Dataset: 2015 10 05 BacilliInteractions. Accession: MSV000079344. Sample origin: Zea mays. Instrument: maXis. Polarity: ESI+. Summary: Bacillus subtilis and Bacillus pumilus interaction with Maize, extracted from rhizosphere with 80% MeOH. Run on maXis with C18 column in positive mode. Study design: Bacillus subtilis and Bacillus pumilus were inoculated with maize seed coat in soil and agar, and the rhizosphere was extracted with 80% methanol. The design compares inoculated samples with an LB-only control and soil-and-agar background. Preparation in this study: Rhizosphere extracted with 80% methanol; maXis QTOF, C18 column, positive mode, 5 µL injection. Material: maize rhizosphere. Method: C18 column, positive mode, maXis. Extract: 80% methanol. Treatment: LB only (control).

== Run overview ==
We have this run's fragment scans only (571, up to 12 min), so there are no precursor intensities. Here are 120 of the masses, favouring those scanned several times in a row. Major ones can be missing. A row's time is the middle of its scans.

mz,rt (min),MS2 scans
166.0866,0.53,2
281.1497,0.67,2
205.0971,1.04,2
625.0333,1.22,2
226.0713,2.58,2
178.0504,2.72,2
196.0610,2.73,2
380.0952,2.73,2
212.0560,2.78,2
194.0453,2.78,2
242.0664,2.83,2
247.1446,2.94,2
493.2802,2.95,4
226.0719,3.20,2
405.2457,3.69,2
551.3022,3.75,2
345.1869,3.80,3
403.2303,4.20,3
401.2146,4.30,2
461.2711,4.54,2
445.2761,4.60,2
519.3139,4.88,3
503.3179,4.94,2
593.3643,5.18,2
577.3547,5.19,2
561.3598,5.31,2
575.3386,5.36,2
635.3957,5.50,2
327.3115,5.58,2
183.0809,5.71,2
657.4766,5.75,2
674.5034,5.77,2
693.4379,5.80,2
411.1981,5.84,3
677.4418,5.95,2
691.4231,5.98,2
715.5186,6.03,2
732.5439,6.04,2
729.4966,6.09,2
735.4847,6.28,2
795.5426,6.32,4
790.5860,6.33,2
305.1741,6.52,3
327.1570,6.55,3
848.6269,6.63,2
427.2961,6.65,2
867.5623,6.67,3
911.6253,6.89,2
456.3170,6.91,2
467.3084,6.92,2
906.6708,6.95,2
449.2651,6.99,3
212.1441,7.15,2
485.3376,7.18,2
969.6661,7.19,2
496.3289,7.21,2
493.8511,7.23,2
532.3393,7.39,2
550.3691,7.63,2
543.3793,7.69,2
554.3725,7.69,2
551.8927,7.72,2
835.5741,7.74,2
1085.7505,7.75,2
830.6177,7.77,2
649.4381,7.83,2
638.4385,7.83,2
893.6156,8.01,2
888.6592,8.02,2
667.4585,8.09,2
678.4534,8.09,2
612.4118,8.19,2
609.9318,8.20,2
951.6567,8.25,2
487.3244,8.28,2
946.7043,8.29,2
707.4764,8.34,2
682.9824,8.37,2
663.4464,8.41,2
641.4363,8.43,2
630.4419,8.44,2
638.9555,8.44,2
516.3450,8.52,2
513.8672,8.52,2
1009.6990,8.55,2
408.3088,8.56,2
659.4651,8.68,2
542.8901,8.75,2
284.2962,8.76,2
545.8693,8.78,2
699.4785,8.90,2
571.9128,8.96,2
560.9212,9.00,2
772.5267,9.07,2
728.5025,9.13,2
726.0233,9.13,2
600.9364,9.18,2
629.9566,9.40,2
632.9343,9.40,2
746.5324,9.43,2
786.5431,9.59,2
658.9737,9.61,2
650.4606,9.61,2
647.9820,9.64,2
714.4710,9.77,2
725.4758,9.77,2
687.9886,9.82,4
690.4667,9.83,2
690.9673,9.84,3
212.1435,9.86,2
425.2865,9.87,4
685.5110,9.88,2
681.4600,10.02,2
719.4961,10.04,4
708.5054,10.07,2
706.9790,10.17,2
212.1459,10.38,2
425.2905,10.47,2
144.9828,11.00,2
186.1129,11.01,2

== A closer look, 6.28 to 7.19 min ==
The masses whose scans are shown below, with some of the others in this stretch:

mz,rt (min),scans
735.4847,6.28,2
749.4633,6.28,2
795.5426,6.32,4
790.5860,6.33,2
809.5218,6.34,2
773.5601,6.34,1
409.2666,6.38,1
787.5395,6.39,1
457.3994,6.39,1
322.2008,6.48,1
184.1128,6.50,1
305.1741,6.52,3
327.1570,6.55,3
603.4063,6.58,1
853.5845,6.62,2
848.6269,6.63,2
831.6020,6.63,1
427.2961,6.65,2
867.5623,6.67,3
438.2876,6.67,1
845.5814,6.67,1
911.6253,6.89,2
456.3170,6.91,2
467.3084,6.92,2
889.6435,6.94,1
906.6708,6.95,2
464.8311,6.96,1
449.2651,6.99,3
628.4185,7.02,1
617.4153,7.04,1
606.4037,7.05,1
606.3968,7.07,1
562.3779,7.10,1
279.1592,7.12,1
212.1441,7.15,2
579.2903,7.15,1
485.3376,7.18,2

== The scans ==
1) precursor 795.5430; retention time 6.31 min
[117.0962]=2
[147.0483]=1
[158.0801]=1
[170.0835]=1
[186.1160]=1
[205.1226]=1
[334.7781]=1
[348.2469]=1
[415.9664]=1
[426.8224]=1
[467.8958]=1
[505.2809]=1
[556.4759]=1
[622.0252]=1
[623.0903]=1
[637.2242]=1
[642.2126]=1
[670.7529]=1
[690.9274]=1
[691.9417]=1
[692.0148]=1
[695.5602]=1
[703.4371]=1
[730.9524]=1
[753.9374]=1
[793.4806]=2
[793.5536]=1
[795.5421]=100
Best ion formula, uncertain: C39H80NaO14+. Another ion of the same compound would help confirm this.

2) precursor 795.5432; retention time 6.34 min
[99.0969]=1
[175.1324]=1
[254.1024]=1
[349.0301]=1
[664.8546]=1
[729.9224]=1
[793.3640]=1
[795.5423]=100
Best ion formula, uncertain: C39H80NaO14+. Another ion of the same compound would help confirm this.

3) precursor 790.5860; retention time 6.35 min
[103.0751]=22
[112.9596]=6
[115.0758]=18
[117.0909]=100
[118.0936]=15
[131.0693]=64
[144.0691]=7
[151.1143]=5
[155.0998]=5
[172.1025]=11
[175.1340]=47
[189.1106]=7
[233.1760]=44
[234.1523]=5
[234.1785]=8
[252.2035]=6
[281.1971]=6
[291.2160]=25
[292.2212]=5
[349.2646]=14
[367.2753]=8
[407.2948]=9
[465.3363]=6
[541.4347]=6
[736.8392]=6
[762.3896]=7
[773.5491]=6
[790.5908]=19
[M+NH4]+ of C39H80O14; best candidate, uncertain: CC(O)COC(C)COC(C)COC(C)COC(C)COC(C)COC(C)COC(C)COC(C)COC(C)COC(C)COC(C)COC(C)CO. This scan alone may not settle the call.
Candidates for C39H80O14 [M+NH4]+, with the chance of each: CC(O)COC(C)COC(C)COC(C)COC(C)COC(C)COC(C)COC(C)COC(C)COC(C)COC(C)COC(C)COC(C)CO, p=0.65; other, p=0.35
Peak formulas, by exact mass: m/z 103.0751 C5H11O2+; m/z 115.0758 C6H11O2+; m/z 117.0909 C6H13O2+; m/z 131.0693 C6H11O3+; m/z 175.1340 C9H19O3+; m/z 233.1760 C12H25O4+; m/z 281.1971 C13H29O6+; m/z 291.2160 C15H31O5+; m/z 407.2948 C28H39O2+; m/z 790.5908 C39H84NO14+ (precursor)

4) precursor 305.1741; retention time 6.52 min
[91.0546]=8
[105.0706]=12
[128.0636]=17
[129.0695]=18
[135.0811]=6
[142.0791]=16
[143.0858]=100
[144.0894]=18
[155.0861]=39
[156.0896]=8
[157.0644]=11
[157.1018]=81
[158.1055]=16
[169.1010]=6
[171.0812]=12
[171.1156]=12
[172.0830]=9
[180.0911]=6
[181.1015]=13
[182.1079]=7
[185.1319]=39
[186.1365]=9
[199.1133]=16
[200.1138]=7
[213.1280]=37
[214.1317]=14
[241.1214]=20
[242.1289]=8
Best ion formula, uncertain: C18H25O4+. This scan alone may not settle the call.
Peak formulas, by exact mass: m/z 91.0546 C7H7+; m/z 105.0706 C8H9+; m/z 129.0695 C10H9+; m/z 135.0811 C9H11O+; m/z 143.0858 C11H11+; m/z 155.0861 C12H11+; m/z 157.0644 C11H9O+; m/z 157.1018 C12H13+; m/z 169.1010 C13H13+; m/z 171.0812 C12H11O+; m/z 185.1319 C14H17+; m/z 199.1133 C14H15O+; m/z 213.1280 C15H17O+ (loss of C3H8O3); m/z 241.1214 C16H17O2+

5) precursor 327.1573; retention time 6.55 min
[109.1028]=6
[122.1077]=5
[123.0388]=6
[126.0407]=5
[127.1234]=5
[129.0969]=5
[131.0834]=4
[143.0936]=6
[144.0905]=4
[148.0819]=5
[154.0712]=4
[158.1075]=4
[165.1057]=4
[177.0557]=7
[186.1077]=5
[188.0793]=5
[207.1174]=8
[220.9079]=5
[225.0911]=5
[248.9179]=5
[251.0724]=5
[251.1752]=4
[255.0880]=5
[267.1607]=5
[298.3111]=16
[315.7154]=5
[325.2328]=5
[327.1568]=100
Best ion formula, uncertain: C18H24NaO4+. Another ion of the same compound would help confirm this.

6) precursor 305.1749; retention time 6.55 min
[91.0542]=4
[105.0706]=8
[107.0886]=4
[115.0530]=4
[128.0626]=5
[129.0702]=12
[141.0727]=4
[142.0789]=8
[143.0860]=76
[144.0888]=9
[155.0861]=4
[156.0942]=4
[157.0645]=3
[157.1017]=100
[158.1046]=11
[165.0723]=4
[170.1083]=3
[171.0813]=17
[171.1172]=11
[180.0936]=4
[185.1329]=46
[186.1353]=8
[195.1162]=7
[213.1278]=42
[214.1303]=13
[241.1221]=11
Best ion formula, uncertain: C18H25O4+. This scan alone may not settle the call.
Peak formulas, by exact mass: m/z 105.0706 C8H9+; m/z 129.0702 C10H9+; m/z 143.0860 C11H11+; m/z 155.0861 C12H11+; m/z 157.1017 C12H13+; m/z 171.0813 C12H11O+; m/z 171.1172 C13H15+; m/z 185.1329 C14H17+; m/z 195.1162 C15H15+; m/z 213.1278 C15H17O+ (loss of C3H8O3); m/z 241.1221 C16H17O2+

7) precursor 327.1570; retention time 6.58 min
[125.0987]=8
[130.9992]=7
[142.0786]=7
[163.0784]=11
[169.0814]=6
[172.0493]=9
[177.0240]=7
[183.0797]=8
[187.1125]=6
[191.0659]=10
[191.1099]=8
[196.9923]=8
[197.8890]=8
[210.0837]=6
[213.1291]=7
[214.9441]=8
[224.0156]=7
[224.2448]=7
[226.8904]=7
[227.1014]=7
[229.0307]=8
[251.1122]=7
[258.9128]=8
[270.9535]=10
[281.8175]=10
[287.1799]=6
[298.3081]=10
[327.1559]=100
Best ion formula, uncertain: C18H24NaO4+. Another ion of the same compound would help confirm this.

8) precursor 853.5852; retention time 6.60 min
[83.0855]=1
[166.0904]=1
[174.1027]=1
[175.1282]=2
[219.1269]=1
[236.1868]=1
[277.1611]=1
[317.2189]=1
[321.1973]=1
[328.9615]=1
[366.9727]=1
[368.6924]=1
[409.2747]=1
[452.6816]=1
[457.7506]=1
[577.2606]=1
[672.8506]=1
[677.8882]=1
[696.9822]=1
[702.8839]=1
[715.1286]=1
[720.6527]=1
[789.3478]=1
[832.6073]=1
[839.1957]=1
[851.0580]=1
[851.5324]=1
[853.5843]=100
Best ion formula, uncertain: C42H86NaO15+. Another ion of the same compound would help confirm this.

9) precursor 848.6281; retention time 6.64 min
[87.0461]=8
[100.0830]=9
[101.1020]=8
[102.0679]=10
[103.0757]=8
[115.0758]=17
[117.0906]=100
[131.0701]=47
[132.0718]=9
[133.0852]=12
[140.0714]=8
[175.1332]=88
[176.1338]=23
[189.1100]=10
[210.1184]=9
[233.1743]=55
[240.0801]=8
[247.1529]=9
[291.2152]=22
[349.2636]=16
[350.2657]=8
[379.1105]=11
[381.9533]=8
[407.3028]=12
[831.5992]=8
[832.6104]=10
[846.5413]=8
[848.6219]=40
[M+NH4]+ of C42H86O15, probably CC(O)COC(C)COC(C)COC(C)COC(C)COC(C)COC(C)COC(C)COC(C)COC(C)COC(C)COC(C)COC(C)COC(C)CO.
Candidates for C42H86O15 [M+NH4]+, with the chance of each: CC(O)COC(C)COC(C)COC(C)COC(C)COC(C)COC(C)COC(C)COC(C)COC(C)COC(C)COC(C)COC(C)COC(C)CO, p=0.71; other, p=0.29
Peak formulas, by exact mass: m/z 103.0757 C5H11O2+ (piece *C(C)OCC(C)O); m/z 115.0758 C6H11O2+; m/z 117.0906 C6H13O2+; m/z 131.0701 C6H11O3+; m/z 133.0852 C6H13O3+; m/z 175.1332 C9H19O3+; m/z 233.1743 C12H25O4+; m/z 240.0801 C18H10N+; m/z 247.1529 C12H23O5+; m/z 291.2152 C15H31O5+; m/z 407.3028 C21H43O7+; m/z 831.5992 C42H87O15+ (loss of NH3); m/z 848.6219 C42H90NO15+ (precursor)

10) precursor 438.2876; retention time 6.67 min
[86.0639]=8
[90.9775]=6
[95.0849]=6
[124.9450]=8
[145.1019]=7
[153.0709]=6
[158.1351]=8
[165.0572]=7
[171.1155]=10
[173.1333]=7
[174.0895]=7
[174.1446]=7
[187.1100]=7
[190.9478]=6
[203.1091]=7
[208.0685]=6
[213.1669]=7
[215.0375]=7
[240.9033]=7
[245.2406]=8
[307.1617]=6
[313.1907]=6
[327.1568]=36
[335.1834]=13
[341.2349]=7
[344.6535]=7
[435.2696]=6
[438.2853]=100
Low-mass fragments fit 173.1333 C13H17+, 145.1019 C11H13+.

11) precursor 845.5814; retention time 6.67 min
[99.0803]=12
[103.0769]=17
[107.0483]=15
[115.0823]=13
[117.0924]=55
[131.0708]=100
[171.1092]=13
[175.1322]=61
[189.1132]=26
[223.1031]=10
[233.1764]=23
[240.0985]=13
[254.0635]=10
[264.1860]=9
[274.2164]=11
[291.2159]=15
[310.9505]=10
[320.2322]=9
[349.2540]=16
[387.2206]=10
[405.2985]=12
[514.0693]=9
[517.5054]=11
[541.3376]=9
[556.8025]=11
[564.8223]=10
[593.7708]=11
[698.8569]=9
Low-mass fragments fit 117.0924 C6H13O2+, 103.0769 C5H11O2+.

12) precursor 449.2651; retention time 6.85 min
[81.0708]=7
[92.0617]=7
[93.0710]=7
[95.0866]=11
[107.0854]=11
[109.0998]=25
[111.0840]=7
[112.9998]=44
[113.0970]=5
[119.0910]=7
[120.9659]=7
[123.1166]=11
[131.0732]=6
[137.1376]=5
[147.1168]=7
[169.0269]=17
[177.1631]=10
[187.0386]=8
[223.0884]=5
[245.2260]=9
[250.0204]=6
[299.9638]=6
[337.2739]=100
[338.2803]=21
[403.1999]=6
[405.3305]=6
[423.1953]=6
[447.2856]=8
[M+H]+ of C22H41O7P; probably CCCCCC=CCC=CCCCCCCCC(=O)OCC(O)COP(=O)(O)OC or a near isomer. Likely class: Glycerophospholipids.
Peak formulas, by exact mass: m/z 81.0708 C6H9+; m/z 93.0710 C7H9+; m/z 95.0866 C7H11+; m/z 107.0854 C8H11+; m/z 112.9998 CH6O4P+; m/z 113.0970 C7H13O+; m/z 123.1166 C9H15+; m/z 147.1168 C11H15+; m/z 169.0269 C4H10O5P+; m/z 177.1631 C13H21+; m/z 187.0386 C11H7O3+; m/z 245.2260 C18H29+; m/z 337.2739 C21H37O3+

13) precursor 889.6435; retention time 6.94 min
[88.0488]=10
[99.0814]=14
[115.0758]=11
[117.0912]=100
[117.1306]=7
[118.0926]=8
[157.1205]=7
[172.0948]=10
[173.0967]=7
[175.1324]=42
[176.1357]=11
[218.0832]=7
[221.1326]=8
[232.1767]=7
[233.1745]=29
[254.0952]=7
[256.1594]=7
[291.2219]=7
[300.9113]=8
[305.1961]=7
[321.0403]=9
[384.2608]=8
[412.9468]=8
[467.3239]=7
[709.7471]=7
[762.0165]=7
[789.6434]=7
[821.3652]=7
Best ion formula, uncertain: C45H93O16+.
Candidates for C45H92O16 [M+H]+, with the chance of each: CC(O)COC(C)COC(C)COC(C)COC(C)COC(C)COC(C)COC(C)COC(C)COC(C)COC(C)COC(C)COC(C)COC(C)COC(C)CO, p=0.14; other, p=0.86
Peak formulas, by exact mass: m/z 99.0814 C6H11O+; m/z 115.0758 C6H11O2+; m/z 117.0912 C6H13O2+; m/z 173.0967 C12H13O+; m/z 175.1324 C9H19O3+; m/z 221.1326 C17H17+; m/z 233.1745 C12H25O4+; m/z 305.1961 C15H29O6+; m/z 467.3239 C23H47O9+

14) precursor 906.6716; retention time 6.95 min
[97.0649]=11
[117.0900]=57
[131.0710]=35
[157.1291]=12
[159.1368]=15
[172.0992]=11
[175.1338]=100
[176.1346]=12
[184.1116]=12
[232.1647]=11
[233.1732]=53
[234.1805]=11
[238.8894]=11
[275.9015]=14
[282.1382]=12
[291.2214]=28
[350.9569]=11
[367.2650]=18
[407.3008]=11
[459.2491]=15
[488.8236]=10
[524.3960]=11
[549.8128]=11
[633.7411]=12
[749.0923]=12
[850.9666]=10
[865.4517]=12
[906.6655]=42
Best ion formula, uncertain: C45H96NO16+.
Peak formulas, by exact mass: m/z 97.0649 C6H9O+; m/z 117.0900 C6H13O2+; m/z 131.0710 C6H11O3+; m/z 175.1338 C9H19O3+; m/z 184.1116 C13H14N+; m/z 233.1732 C12H25O4+; m/z 367.2650 C25H35O2+; m/z 407.3008 C21H43O7+; m/z 906.6655 C45H96NO16+ (precursor)

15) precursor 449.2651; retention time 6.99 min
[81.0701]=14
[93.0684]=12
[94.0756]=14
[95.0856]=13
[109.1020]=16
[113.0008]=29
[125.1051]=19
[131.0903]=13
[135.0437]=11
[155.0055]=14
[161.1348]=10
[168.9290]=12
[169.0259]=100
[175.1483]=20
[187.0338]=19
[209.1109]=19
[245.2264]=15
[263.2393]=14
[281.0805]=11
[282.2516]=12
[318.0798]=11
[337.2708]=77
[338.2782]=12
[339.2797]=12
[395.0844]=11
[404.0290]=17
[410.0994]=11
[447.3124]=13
[M+H]+ of C22H41O7P; a weak lead is CCCCCC=CCC=CCCCCCCCC(=O)OCC(O)COP(=O)(O)OC or something close to it.

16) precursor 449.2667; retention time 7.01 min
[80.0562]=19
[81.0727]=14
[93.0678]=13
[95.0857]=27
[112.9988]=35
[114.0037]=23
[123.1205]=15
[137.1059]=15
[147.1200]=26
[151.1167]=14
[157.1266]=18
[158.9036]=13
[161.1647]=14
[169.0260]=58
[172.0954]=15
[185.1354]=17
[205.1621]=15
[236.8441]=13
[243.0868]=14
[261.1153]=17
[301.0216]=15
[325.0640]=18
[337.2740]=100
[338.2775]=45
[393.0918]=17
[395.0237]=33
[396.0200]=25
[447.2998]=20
[M+H]+ of C22H41O7P; probably CCCCCC=CCC=CCCCCCCCC(=O)OCC(O)COP(=O)(O)OC or a near isomer. Much of the strong signal is not assigned to this ion.

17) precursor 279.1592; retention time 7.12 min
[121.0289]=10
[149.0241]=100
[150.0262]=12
Likely formula C16H22O4 ([M+H]+, ion C16H23O4+).
Peak formulas, by exact mass: m/z 121.0289 C7H5O2+; m/z 149.0241 C8H5O3+

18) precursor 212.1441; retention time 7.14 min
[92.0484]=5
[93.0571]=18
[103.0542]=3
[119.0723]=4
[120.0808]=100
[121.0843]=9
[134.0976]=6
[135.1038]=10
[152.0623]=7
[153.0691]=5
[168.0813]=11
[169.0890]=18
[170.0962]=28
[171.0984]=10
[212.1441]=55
Likely formula C15H17N ([M+H]+, ion C15H18N+). Likely class: Benzene and substituted derivatives.
Candidates for C15H17N [M+H]+, with the chance of each: N-phenyl-4-propan-2-ylaniline, CC(C)c1ccc(Nc2ccccc2)cc1, p=0.59; other, p=0.41
Peak formulas, by exact mass: m/z 92.0484 C6H6N+; m/z 120.0808 C8H10N+ (loss of C7H8); m/z 134.0976 C9H12N+ (loss of C6H6); m/z 153.0691 C12H9+ (loss of C3H9N); m/z 168.0813 C12H10N+ (loss of C3H8); m/z 170.0962 C12H12N+ (loss of C3H6); m/z 212.1441 C15H18N+ (precursor)

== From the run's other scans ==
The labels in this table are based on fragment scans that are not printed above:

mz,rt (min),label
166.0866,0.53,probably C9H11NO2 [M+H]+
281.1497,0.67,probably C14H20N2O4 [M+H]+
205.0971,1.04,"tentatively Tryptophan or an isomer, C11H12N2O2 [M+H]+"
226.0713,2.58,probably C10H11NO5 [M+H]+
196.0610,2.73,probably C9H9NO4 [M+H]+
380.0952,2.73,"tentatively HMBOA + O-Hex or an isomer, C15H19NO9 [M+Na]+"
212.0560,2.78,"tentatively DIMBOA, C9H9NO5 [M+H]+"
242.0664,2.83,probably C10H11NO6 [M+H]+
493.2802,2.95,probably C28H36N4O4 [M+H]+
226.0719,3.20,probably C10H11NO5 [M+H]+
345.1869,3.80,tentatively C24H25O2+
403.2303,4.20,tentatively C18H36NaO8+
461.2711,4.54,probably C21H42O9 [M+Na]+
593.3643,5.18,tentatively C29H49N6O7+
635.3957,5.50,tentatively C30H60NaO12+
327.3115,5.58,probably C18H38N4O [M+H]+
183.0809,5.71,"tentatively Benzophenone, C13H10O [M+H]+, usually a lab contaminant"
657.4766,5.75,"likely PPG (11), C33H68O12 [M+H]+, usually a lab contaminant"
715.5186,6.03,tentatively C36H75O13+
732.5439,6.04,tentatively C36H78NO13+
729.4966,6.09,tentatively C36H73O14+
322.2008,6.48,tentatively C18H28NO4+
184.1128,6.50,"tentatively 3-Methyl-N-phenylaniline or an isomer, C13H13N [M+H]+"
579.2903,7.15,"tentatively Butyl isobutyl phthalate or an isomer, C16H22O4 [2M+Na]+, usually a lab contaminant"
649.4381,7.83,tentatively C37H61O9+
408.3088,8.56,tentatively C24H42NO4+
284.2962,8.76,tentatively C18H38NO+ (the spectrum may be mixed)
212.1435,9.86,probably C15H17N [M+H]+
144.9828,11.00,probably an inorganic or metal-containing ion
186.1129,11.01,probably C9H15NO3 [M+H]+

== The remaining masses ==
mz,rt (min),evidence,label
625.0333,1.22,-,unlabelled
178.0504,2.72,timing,probably [M+H-H2O]+ of the molecule that gives 196.0610 (C9H9NO4)
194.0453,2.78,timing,probably [M+H-H2O]+ of the molecule that gives 212.0560 (tentatively DIMBOA)
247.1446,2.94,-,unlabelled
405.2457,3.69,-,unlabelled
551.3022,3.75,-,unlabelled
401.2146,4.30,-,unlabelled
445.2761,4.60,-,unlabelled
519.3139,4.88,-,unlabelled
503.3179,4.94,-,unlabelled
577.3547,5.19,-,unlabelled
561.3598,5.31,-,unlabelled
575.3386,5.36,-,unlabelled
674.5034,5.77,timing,"probably [M+NH4]+ of the molecule that gives 657.4766 (likely PPG (11)), usually a lab contaminant"
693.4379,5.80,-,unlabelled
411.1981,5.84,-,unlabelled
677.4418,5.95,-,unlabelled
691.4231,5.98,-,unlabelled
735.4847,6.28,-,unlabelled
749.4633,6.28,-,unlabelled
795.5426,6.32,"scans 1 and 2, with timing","probably [M+Na]+ of the molecule that gives 790.5860 (C39H80O14), usually a lab contaminant"
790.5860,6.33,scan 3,"tentatively CC(O)COC(C)COC(C)COC(C)COC(C)COC(C)COC(C)COC(C)COC(C)COC(C)COC(C)COC(C)COC(C)CO, C39H80O14 [M+NH4]+, usually a lab contaminant"
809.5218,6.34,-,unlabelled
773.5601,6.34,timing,"probably [M+H]+ of the molecule that gives 790.5860 (C39H80O14), usually a lab contaminant"
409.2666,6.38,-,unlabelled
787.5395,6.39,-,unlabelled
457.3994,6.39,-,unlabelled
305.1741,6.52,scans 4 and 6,tentatively C18H25O4+
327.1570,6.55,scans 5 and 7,tentatively C18H24NaO4+
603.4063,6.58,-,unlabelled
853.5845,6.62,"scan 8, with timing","probably [M+Na]+ of the molecule that gives 848.6269 (C42H86O15), usually a lab contaminant"
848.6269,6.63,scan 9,"likely CC(O)COC(C)COC(C)COC(C)COC(C)COC(C)COC(C)COC(C)COC(C)COC(C)COC(C)COC(C)COC(C)COC(C)CO, C42H86O15 [M+NH4]+, usually a lab contaminant"
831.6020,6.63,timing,"probably [M+H]+ of the molecule that gives 848.6269 (C42H86O15), usually a lab contaminant"
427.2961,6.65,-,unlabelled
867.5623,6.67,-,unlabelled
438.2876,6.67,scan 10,unlabelled
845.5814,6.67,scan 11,unlabelled
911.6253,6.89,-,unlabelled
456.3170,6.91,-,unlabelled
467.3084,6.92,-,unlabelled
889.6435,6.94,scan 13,tentatively C45H93O16+
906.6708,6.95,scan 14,tentatively C45H96NO16+
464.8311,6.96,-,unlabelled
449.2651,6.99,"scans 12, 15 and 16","likely CCCCCC=CCC=CCCCCCCCC(=O)OCC(O)COP(=O)(O)OC or an isomer, C22H41O7P [M+H]+"
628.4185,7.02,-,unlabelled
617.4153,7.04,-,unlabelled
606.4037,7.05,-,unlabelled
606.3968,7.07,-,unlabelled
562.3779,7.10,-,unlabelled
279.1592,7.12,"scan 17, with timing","probably [M+H]+ of the molecule that gives 579.2903 (tentatively Butyl isobutyl phthalate or an isomer), usually a lab contaminant"
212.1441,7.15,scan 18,probably C15H17N [M+H]+
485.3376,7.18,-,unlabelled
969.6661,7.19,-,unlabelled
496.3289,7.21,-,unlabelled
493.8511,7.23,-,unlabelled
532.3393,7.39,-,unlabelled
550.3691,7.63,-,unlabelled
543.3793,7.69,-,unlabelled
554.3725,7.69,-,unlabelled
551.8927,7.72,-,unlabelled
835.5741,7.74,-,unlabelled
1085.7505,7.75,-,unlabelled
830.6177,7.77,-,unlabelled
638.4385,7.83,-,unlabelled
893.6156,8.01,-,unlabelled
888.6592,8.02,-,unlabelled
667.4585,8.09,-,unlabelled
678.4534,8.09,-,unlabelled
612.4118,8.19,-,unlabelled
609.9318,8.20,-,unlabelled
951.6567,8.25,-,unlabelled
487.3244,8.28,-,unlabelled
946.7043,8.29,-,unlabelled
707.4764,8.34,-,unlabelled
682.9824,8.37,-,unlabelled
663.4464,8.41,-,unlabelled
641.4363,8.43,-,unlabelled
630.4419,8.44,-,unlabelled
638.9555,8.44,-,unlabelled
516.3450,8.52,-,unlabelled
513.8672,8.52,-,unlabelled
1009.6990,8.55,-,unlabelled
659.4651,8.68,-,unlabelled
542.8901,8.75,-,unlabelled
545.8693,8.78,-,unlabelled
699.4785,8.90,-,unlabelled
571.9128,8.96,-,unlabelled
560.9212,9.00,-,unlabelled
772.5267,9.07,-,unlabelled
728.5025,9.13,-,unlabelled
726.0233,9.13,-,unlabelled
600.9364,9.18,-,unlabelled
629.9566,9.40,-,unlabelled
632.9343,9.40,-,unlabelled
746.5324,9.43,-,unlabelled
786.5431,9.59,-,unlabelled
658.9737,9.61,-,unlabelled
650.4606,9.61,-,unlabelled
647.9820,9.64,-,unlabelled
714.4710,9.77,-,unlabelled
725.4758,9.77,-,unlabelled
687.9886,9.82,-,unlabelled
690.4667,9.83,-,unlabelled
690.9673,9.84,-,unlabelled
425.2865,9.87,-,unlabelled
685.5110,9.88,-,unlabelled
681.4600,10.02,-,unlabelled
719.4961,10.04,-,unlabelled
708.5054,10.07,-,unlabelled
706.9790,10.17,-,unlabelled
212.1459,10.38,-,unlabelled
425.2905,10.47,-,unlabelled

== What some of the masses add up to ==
- At 2.73 min, 2 masses probably come from one molecule, C9H9NO4: 196.0610 [M+H]+ and 178.0504 [M+H-H2O]+.
- At 2.78 min, 2 masses probably come from one molecule, tentatively DIMBOA (C9H9NO5): 212.0560 [M+H]+ and 194.0453 [M+H-H2O]+.
- At 5.75 min, 2 masses probably come from one molecule, likely PPG (11) (C33H68O12), usually a lab contaminant: 657.4766 [M+H]+ and 674.5034 [M+NH4]+.
- At 6.33 min, 3 masses probably come from one molecule, tentatively CC(O)COC(C)COC(C)COC(C)COC(C)COC(C)COC(C)COC(C)COC(C)COC(C)COC(C)COC(C)COC(C)CO (C39H80O14), usually a lab contaminant: 790.5860 [M+NH4]+, 773.5601 [M+H]+ and 795.5426 [M+Na]+.
- At 6.63 min, 3 masses probably come from one molecule, likely CC(O)COC(C)COC(C)COC(C)COC(C)COC(C)COC(C)COC(C)COC(C)COC(C)COC(C)COC(C)COC(C)COC(C)CO (C42H86O15), usually a lab contaminant: 848.6269 [M+NH4]+, 831.6020 [M+H]+ and 853.5845 [M+Na]+.
- At 7.15 min, 2 masses probably come from one molecule, tentatively Butyl isobutyl phthalate or an isomer (C16H22O4), usually a lab contaminant: 579.2903 [2M+Na]+ and 279.1592 [M+H]+.